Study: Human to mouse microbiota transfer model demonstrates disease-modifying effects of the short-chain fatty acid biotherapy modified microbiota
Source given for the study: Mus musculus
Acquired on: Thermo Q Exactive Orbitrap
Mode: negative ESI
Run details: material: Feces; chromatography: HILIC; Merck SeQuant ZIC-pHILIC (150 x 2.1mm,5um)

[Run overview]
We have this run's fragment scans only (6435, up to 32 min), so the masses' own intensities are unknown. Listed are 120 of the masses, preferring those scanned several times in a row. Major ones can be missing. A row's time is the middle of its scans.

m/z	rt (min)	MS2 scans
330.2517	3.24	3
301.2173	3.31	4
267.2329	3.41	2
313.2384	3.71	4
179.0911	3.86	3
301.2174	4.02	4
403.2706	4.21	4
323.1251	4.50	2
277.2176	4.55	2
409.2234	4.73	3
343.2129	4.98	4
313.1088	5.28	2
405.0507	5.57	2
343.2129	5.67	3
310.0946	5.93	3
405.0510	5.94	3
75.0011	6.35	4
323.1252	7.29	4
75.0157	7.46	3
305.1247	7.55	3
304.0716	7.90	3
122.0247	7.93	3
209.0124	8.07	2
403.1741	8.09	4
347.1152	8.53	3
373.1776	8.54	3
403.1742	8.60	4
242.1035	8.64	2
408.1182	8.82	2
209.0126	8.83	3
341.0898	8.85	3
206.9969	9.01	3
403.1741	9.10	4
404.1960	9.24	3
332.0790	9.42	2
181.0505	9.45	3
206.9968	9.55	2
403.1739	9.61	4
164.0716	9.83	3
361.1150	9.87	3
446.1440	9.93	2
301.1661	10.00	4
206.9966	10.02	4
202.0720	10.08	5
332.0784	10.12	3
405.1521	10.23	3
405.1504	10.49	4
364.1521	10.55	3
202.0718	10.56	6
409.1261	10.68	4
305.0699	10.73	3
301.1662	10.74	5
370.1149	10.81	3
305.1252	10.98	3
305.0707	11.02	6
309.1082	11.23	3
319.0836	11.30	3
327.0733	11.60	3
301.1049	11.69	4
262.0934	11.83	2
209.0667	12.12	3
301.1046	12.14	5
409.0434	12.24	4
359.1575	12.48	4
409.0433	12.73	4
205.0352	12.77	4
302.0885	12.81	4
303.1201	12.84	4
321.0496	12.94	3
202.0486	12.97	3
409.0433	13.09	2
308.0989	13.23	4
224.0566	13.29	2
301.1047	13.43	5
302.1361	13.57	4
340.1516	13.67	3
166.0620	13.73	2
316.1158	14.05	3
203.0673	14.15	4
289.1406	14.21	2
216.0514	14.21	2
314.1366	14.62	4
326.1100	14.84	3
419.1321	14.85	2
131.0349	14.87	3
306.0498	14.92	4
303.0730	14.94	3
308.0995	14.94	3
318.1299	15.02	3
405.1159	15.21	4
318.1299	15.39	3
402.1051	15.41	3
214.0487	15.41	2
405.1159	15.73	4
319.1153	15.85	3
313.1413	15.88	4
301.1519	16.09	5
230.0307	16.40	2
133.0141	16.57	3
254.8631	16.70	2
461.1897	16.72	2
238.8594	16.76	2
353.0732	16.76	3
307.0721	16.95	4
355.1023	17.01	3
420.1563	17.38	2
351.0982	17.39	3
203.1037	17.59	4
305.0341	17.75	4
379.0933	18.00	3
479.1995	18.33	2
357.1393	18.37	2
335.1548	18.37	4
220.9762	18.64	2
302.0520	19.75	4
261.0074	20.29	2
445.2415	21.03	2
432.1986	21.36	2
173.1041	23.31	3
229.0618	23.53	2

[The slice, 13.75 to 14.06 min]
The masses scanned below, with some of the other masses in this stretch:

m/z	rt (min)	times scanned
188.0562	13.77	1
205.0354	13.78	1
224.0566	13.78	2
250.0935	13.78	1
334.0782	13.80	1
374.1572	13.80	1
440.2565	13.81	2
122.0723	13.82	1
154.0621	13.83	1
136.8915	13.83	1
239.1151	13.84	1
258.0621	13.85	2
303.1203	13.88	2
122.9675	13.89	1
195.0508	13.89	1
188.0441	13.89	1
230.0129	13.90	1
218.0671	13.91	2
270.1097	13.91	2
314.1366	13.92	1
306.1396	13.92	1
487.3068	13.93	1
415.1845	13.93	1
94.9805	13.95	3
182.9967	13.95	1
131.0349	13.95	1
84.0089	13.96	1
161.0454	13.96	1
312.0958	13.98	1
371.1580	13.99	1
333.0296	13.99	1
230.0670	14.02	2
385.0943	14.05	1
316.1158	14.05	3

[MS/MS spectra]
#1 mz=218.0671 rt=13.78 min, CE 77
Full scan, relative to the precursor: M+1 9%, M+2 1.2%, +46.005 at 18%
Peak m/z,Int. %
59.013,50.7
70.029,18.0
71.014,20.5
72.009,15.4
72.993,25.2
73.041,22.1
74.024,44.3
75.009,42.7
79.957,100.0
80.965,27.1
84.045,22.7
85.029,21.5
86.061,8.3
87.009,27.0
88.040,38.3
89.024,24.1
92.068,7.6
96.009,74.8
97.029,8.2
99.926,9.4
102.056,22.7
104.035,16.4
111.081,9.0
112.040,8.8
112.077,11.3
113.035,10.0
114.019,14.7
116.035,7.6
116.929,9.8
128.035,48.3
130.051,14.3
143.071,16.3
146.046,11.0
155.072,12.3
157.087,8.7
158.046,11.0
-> Ion formula C8H12NO6-; adduct and structure open.
Annotated peaks:
m/z 59.013 C2H3O2- (loss of C6H9NO4)
m/z 70.029 C3H4NO- (loss of C5H8O5)
m/z 71.014 C3H3O2- (loss of C5H9NO4)
m/z 72.009 C2H2NO2- (loss of C6H10O4)
m/z 72.993 C2HO3- (loss of C6H11NO3)
m/z 74.024 C2H4NO2- (loss of C6H8O4)
m/z 75.009 C2H3O3- (loss of C6H9NO3)
m/z 84.045 C4H6NO- (loss of C4H6O5)
m/z 85.029 C4H5O2- (loss of C4H7NO4)
m/z 86.061 C4H8NO- (loss of C4H4O5)
m/z 87.009 C3H3O3- (loss of C5H9NO3)
m/z 88.040 C3H6NO2- (loss of C5H6O4)
m/z 89.024 C3H5O3- (loss of C5H7NO3)
m/z 96.009 C4H2NO2- (loss of C4H10O4)
m/z 97.029 C5H5O2- (loss of C3H7NO4)
m/z 102.056 C4H8NO2- (loss of C4H4O4)
m/z 104.035 C3H6NO3- (loss of C5H6O3)
m/z 111.081 C7H11O- (loss of CHNO5)
m/z 112.040 C5H6NO2- (loss of C3H6O4)
m/z 112.077 C6H10NO- (loss of C2H2O5)
m/z 114.019 C4H4NO3- (loss of C4H8O3)
m/z 116.035 C4H6NO3- (loss of C4H6O3)
m/z 128.035 C5H6NO3- (loss of C3H6O3)
m/z 130.051 C5H8NO3- (loss of C3H4O3)
m/z 143.071 C7H11O3- (loss of CHNO3)
m/z 146.046 C5H8NO4- (loss of C3H4O2)
m/z 158.046 C6H8NO4- (loss of C2H4O2)

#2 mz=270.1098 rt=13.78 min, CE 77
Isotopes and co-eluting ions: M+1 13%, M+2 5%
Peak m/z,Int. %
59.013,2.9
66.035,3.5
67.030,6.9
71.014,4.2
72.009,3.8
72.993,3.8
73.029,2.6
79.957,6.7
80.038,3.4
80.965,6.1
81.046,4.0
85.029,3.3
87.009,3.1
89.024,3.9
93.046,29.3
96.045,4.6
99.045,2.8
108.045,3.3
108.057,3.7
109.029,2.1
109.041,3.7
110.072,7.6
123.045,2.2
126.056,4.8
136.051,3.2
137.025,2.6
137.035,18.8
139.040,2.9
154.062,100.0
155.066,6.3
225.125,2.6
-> Likely formula C11H17N3O5 ([M-H]-, ion C11H16N3O5-).
Annotated peaks:
m/z 67.030 C3H3N2-
m/z 71.014 C3H3O2- (loss of C8H13N3O3)
m/z 93.046 C5H5N2- (loss of C6H11NO5)
m/z 96.045 C5H6NO- (loss of C6H10N2O4)
m/z 110.072 C5H8N3- (loss of C6H8O5)
m/z 126.056 C6H8NO2- (loss of C5H8N2O3)
m/z 137.035 C6H5N2O2- (loss of C5H11NO3)
m/z 154.062 C6H8N3O2- (loss of C5H8O3)

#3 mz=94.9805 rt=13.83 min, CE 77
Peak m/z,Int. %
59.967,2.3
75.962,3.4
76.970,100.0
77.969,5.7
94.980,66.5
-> Reads as inorganic or metal-containing ion. A better scan would help confirm this.

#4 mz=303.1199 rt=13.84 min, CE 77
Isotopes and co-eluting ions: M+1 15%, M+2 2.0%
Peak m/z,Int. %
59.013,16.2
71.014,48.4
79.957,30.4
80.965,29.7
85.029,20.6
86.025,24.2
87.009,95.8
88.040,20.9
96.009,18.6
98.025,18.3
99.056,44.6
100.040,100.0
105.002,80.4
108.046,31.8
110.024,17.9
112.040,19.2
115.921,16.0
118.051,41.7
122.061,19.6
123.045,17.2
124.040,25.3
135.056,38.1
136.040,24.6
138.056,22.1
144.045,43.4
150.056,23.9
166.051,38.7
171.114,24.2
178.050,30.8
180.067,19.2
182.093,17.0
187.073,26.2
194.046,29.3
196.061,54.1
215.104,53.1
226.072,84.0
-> Losses from the precursor: C8H13NO5 to 100.040. Formula candidates: C12H19N2O7- 0.85. The first would be C12H20N2O7 as [M-H]-. Under C12H19N2O7-: fragments: 226.072 C10H12NO5-, 215.104 C9H15N2O4-, 196.061 C9H10NO4-, 194.046 C9H8NO4-, 187.073 C7H11N2O4-, 180.067 C9H10NO3-, 178.050 C9H8NO3-, 171.114 C8H15N2O2-, 166.051 C8H8NO3-, 150.056 C8H8NO2-, 144.045 C9H6NO-, 138.056 C7H8NO2-, 136.040 C7H6NO2-, 135.056 C7H7N2O-, 124.040 C6H6NO2-, 123.045 C7H7O2-, 122.061 C7H8NO-, 118.051 C4H8NO3-, 112.040 C5H6NO2-, 110.024 C5H4NO2-, 108.046 C6H6NO-, 100.040 C4H6NO2-, 99.056 C4H7N2O-, 98.025 C4H4NO2-, 96.009 C4H2NO2-, 88.040 C3H6NO2-, 87.009 C3H3O3-, 86.025 C3H4NO2-, 85.029 C4H5O2-, 71.014 C3H3O2-, 59.013 C2H3O2-.

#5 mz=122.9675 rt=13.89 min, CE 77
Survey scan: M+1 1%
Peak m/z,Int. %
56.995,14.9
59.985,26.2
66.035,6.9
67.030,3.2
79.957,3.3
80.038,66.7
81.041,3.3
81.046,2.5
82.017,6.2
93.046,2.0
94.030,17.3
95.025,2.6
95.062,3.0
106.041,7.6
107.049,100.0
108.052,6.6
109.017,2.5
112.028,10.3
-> Unknown.

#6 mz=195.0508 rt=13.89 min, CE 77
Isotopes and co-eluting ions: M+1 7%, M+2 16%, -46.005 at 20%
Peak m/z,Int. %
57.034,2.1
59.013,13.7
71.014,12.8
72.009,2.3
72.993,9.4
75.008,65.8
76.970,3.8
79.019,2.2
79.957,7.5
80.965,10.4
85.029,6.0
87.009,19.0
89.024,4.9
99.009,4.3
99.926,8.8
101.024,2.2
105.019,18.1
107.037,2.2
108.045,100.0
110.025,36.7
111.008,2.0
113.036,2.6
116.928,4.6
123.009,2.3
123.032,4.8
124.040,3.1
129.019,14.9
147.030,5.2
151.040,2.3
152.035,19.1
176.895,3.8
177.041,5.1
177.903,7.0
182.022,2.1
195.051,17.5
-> Ion formula C6H11O7-; adduct and structure open.

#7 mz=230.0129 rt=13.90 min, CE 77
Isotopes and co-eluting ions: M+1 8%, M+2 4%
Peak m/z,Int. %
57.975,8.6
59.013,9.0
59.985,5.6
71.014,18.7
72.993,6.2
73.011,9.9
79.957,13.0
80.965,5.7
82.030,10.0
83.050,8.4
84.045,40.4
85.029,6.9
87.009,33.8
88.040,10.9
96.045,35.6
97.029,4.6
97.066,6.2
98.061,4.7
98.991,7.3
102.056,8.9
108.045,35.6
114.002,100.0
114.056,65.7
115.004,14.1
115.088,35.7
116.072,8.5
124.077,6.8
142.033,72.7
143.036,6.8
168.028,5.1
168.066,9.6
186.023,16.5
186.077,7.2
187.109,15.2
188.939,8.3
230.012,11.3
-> Ion formula probably C8H8NO5S-.
Annotated peaks:
m/z 57.975 CNS- (loss of C7H8O5)
m/z 59.013 C2H3O2- (loss of C6H5NO3S)
m/z 71.014 C3H3O2- (loss of C5H5NO3S)
m/z 72.993 C2HO3- (loss of C6H7NO2S)
m/z 73.011 C3H5S- (loss of C5H3NO5)
m/z 80.965 HO3S- (loss of C8H7NO2)
m/z 82.030 C4H4NO- (loss of C4H4O4S)
m/z 83.050 C5H7O- (loss of C3HNO4S)
m/z 84.045 C4H6NO- (loss of C4H2O4S)
m/z 85.029 C4H5O2- (loss of C4H3NO3S)
m/z 87.009 C3H3O3- (loss of C5H5NO2S)
m/z 96.045 C5H6NO- (loss of C3H2O4S)
m/z 97.029 C5H5O2- (loss of C3H3NO3S)
m/z 98.061 C5H8NO- (loss of C3O4S)
m/z 98.991 C4H3OS- (loss of C4H5NO4)
m/z 108.045 C6H6NO- (loss of C2H2O4S)
m/z 114.002 C4H4NOS- (loss of C4H4O4)
m/z 114.056 C5H8NO2- (loss of C3O3S)
m/z 142.033 C6H8NOS- (loss of C2O4)
m/z 186.023 C7H8NO3S- (loss of CO2)
m/z 230.012 C8H8NO5S- precursor
Structure candidates for C8H9NO5S [M-H]-, most likely first:
O=C(O)C1CSC2(C(=O)O)CCC(=O)N12: 4%
2-(2-oxo-5-sulfanylidenepyrrolidin-1-yl)butanedioic acid, O=C(O)CC(C(=O)O)N1C(=O)CCC1=S: 3%
Paracetamol sulfate, CC(=O)Nc1ccc(OS(=O)(=O)O)cc1: 3%
other: 90%

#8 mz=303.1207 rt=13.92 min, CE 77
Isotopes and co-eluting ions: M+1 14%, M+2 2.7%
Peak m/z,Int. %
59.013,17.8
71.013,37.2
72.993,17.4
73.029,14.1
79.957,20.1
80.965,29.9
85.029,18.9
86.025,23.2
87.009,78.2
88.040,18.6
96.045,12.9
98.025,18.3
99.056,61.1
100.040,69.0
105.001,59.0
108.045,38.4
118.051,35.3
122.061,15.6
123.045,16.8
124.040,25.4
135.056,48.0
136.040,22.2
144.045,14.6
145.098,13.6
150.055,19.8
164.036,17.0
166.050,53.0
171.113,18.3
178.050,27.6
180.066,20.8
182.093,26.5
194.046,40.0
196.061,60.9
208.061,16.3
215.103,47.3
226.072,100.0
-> Losses from the precursor: C8H13NO5 to 100.040. Fragments with one fitting formula: 145.098 C6H13N2O2-, 124.040 C6H6NO2-, 123.045 C7H7O2-, 122.061 C7H8NO-, 118.051 C4H8NO3-, 108.045 C6H6NO-, 100.040 C4H6NO2-, 99.056 C4H7N2O-, 98.025 C4H4NO2-, 96.045 C5H6NO-, 88.040 C3H6NO2-, 87.009 C3H3O3-, 86.025 C3H4NO2-, 85.029 C4H5O2-, 73.029 C3H5O2-, 72.993 C2HO3-, 71.013 C3H3O2-, 59.013 C2H3O2-. Formula candidates: C12H19N2O7- 0.15.

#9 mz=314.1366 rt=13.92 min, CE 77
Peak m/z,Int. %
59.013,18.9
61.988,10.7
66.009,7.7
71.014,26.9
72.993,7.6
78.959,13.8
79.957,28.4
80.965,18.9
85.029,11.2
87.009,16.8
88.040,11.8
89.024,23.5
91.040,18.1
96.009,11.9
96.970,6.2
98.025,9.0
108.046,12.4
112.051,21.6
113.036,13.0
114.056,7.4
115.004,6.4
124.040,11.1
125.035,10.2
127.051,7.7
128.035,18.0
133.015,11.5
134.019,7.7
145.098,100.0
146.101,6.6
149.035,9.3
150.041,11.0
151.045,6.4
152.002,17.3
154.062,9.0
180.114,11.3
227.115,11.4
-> Fragments with one fitting formula: 154.062 C6H8N3O2-, 145.098 C6H13N2O2-, 128.035 C5H6NO3-, 127.051 C5H7N2O2-, 125.035 C5H5N2O2-, 124.040 C6H6NO2-, 115.004 C4H3O4-, 114.056 C5H8NO2-, 113.036 C4H5N2O2-, 112.051 C4H6N3O-, 108.046 C6H6NO-, 98.025 C4H4NO2-, 96.009 C4H2NO2-, 91.040 C3H7O3-, 89.024 C3H5O3-, 88.040 C3H6NO2-, 87.009 C3H3O3-, 85.029 C4H5O2-, 72.993 C2HO3-, 71.014 C3H3O2-, 59.013 C2H3O2-. Often a marker: 89.024 (lactate); isomers are possible. The spectrum may be mixed.

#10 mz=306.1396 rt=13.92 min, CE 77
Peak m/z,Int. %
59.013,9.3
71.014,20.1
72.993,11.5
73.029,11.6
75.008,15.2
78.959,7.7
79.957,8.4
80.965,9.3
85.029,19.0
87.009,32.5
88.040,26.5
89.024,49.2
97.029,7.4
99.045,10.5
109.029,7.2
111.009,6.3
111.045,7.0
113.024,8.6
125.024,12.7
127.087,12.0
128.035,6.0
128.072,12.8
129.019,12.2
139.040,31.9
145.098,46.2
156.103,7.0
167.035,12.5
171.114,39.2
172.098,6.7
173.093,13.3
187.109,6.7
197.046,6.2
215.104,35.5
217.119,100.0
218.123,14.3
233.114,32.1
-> Ion formula probably C12H21N2O7-. What was isolated is the M+1 isotope of that ion. The spectrum may be mixed.

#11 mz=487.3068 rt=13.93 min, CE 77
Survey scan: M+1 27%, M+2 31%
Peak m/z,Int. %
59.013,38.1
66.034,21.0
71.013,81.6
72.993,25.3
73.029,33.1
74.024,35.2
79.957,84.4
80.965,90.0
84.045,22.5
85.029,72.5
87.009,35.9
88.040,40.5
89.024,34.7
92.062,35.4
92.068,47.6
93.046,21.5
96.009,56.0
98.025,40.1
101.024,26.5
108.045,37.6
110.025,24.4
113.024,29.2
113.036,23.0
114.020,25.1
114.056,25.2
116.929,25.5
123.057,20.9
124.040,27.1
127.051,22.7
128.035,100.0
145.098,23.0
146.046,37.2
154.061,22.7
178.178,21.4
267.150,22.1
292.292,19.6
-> Fragments with one fitting formula: 146.046 C5H8NO4-, 145.098 C6H13N2O2-, 128.035 C5H6NO3-, 127.051 C5H7N2O2-, 124.040 C6H6NO2-, 123.057 C6H7N2O-, 114.056 C5H8NO2-, 114.020 C4H4NO3-, 113.036 C4H5N2O2-, 113.024 C5H5O3-, 110.025 C5H4NO2-, 108.045 C6H6NO-, 101.024 C4H5O3-, 98.025 C4H4NO2-, 96.009 C4H2NO2-, 93.046 C5H5N2-, 89.024 C3H5O3-, 88.040 C3H6NO2-, 87.009 C3H3O3-, 85.029 C4H5O2-, 84.045 C4H6NO-, 74.024 C2H4NO2-, 73.029 C3H5O2-, 72.993 C2HO3-, 71.013 C3H3O2-, 66.034 C4H4N-, 59.013 C2H3O2-. Often a marker: 113.024 (hexuronic acid or hexose fragment), 89.024 (lactate), 74.024 (glycinate); isomers are possible.

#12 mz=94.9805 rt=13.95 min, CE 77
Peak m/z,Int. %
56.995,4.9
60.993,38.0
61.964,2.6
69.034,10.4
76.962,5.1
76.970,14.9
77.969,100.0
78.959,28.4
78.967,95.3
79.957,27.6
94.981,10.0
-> Reads as inorganic or metal-containing ion.

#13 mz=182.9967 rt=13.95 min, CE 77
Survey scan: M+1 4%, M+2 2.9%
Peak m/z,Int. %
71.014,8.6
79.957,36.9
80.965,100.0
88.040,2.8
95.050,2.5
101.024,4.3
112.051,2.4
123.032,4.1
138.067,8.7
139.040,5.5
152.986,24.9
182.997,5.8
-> Losses from the precursor: CH2O to 152.986. Formula candidates: C4H7O6S- 0.92. The first would be C4H8O6S as [M-H]-. Under C4H7O6S-: assigned product ions: 152.986 C3H5O5S-, 101.024 C4H5O3-, 80.965 HO3S-, 71.014 C3H3O2-.

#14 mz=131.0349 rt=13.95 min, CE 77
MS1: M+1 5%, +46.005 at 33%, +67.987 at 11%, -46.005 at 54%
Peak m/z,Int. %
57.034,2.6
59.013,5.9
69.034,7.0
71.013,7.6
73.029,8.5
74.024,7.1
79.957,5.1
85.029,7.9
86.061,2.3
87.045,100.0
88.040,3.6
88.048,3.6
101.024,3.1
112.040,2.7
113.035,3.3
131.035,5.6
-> Ion formula C5H7O4-; adduct and structure open.
Annotated peaks:
m/z 59.013 C2H3O2- (loss of C3H4O2)
m/z 69.034 C4H5O- (loss of CH2O3)
m/z 71.013 C3H3O2- (loss of C2H4O2)
m/z 73.029 C3H5O2- (loss of C2H2O2)
m/z 85.029 C4H5O2- (loss of CH2O2)
m/z 87.045 C4H7O2- (loss of CO2)
m/z 131.035 C5H7O4- precursor

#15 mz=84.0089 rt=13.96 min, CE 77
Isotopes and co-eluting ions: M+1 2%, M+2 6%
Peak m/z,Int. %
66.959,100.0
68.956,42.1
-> Ion formula probably C3H2NO2-.

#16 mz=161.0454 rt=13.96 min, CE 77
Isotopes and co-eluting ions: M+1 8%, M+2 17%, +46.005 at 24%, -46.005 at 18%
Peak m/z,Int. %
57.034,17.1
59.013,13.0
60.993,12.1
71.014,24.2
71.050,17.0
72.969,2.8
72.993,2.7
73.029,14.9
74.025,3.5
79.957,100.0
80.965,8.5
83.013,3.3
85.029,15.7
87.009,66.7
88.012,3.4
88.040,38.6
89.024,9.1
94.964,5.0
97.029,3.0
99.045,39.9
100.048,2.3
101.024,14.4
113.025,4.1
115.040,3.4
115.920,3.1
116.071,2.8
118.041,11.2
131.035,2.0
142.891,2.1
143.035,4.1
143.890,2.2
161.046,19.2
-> Ion formula C6H9O5-; adduct and structure open.
Annotated peaks:
m/z 57.034 C3H5O- (loss of C3H4O4)
m/z 59.013 C2H3O2- (loss of C4H6O3)
m/z 60.993 CHO3- (loss of C5H8O2)
m/z 71.014 C3H3O2- (loss of C3H6O3)
m/z 71.050 C4H7O- (loss of C2H2O4)
m/z 73.029 C3H5O2- (loss of C3H4O3)
m/z 85.029 C4H5O2- (loss of C2H4O3)
m/z 87.009 C3H3O3- (loss of C3H6O2)
m/z 89.024 C3H5O3- (loss of C3H4O2)
m/z 99.045 C5H7O2- (loss of CH2O3)
m/z 101.024 C4H5O3- (loss of C2H4O2)
m/z 113.025 C5H5O3- (loss of CH4O2)
m/z 143.035 C6H7O4- (loss of H2O)
m/z 161.046 C6H9O5- precursor

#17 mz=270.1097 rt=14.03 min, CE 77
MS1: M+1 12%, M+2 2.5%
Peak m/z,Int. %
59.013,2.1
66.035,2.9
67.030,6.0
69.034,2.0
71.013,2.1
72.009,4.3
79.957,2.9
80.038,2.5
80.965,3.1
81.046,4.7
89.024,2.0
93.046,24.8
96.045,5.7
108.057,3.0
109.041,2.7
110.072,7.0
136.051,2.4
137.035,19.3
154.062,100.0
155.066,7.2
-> Likely formula C11H17N3O5 ([M-H]-, ion C11H16N3O5-).
Annotated peaks:
m/z 67.030 C3H3N2-
m/z 72.009 C2H2NO2- (loss of C9H14N2O3)
m/z 81.046 C4H5N2- (loss of C7H11NO5)
m/z 93.046 C5H5N2- (loss of C6H11NO5)
m/z 96.045 C5H6NO- (loss of C6H10N2O4)
m/z 110.072 C5H8N3- (loss of C6H8O5)
m/z 137.035 C6H5N2O2- (loss of C5H11NO3)
m/z 154.062 C6H8N3O2- (loss of C5H8O3)

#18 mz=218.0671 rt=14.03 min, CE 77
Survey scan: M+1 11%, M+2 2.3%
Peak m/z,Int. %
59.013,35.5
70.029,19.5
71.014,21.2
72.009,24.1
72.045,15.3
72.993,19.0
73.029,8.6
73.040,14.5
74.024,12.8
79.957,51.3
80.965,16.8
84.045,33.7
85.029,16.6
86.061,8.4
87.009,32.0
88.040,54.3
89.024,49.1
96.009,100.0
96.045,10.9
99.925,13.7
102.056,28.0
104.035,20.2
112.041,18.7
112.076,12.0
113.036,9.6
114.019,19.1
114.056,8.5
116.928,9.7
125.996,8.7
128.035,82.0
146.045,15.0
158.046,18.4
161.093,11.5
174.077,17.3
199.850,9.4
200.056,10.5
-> Ion formula C8H12NO6-; adduct and structure open.
Annotated peaks:
m/z 59.013 C2H3O2- (loss of C6H9NO4)
m/z 70.029 C3H4NO- (loss of C5H8O5)
m/z 71.014 C3H3O2- (loss of C5H9NO4)
m/z 72.009 C2H2NO2- (loss of C6H10O4)
m/z 72.045 C3H6NO- (loss of C5H6O5)
m/z 72.993 C2HO3- (loss of C6H11NO3)
m/z 73.029 C3H5O2- (loss of C5H7NO4)
m/z 74.024 C2H4NO2- (loss of C6H8O4)
m/z 84.045 C4H6NO- (loss of C4H6O5)
m/z 85.029 C4H5O2- (loss of C4H7NO4)
m/z 86.061 C4H8NO- (loss of C4H4O5)
m/z 87.009 C3H3O3- (loss of C5H9NO3)
m/z 88.040 C3H6NO2- (loss of C5H6O4)
m/z 89.024 C3H5O3- (loss of C5H7NO3)
m/z 96.009 C4H2NO2- (loss of C4H10O4)
m/z 96.045 C5H6NO- (loss of C3H6O5)
m/z 102.056 C4H8NO2- (loss of C4H4O4)
m/z 104.035 C3H6NO3- (loss of C5H6O3)
m/z 112.041 C5H6NO2- (loss of C3H6O4)
m/z 112.076 C6H10NO- (loss of C2H2O5)
m/z 114.019 C4H4NO3- (loss of C4H8O3)
m/z 114.056 C5H8NO2- (loss of C3H4O4)
m/z 128.035 C5H6NO3- (loss of C3H6O3)
m/z 146.045 C5H8NO4- (loss of C3H4O2)
m/z 158.046 C6H8NO4- (loss of C2H4O2)
m/z 174.077 C7H12NO4- (loss of CO2)
m/z 200.056 C8H10NO5- (loss of H2O)

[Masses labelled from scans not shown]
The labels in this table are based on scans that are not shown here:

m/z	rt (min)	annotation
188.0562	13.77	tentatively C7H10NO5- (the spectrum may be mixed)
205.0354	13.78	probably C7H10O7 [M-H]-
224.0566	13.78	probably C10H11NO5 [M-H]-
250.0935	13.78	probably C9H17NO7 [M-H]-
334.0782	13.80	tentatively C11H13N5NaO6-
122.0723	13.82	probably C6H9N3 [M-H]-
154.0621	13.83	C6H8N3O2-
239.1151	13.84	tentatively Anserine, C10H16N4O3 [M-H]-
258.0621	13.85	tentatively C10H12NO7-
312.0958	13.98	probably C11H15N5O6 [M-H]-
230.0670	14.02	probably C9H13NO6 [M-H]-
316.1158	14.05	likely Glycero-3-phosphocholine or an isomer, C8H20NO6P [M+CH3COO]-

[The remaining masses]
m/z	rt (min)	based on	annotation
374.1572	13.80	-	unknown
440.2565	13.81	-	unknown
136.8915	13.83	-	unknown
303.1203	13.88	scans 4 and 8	unknown
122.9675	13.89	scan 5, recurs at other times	unknown (perhaps background, or a peak's tail)
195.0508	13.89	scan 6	probably C6H11O7-
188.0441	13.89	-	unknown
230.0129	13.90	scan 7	tentatively C8H8NO5S-
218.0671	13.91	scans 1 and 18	C8H12NO6-
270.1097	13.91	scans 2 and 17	probably C11H17N3O5 [M-H]-
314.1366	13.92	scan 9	unknown
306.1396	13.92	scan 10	perhaps an isotope peak of C12H21N2O7-
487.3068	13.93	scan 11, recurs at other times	unknown (perhaps background, or a peak's tail)
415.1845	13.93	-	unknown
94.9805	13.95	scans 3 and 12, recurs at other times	probably an inorganic or metal-containing ion (perhaps background, or a peak's tail)
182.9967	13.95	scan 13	unknown
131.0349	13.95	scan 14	C5H7O4-
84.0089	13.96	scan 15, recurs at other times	tentatively C3H2NO2- (perhaps background, or a peak's tail)
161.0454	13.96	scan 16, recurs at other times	C6H9O5- (perhaps background, or a peak's tail)
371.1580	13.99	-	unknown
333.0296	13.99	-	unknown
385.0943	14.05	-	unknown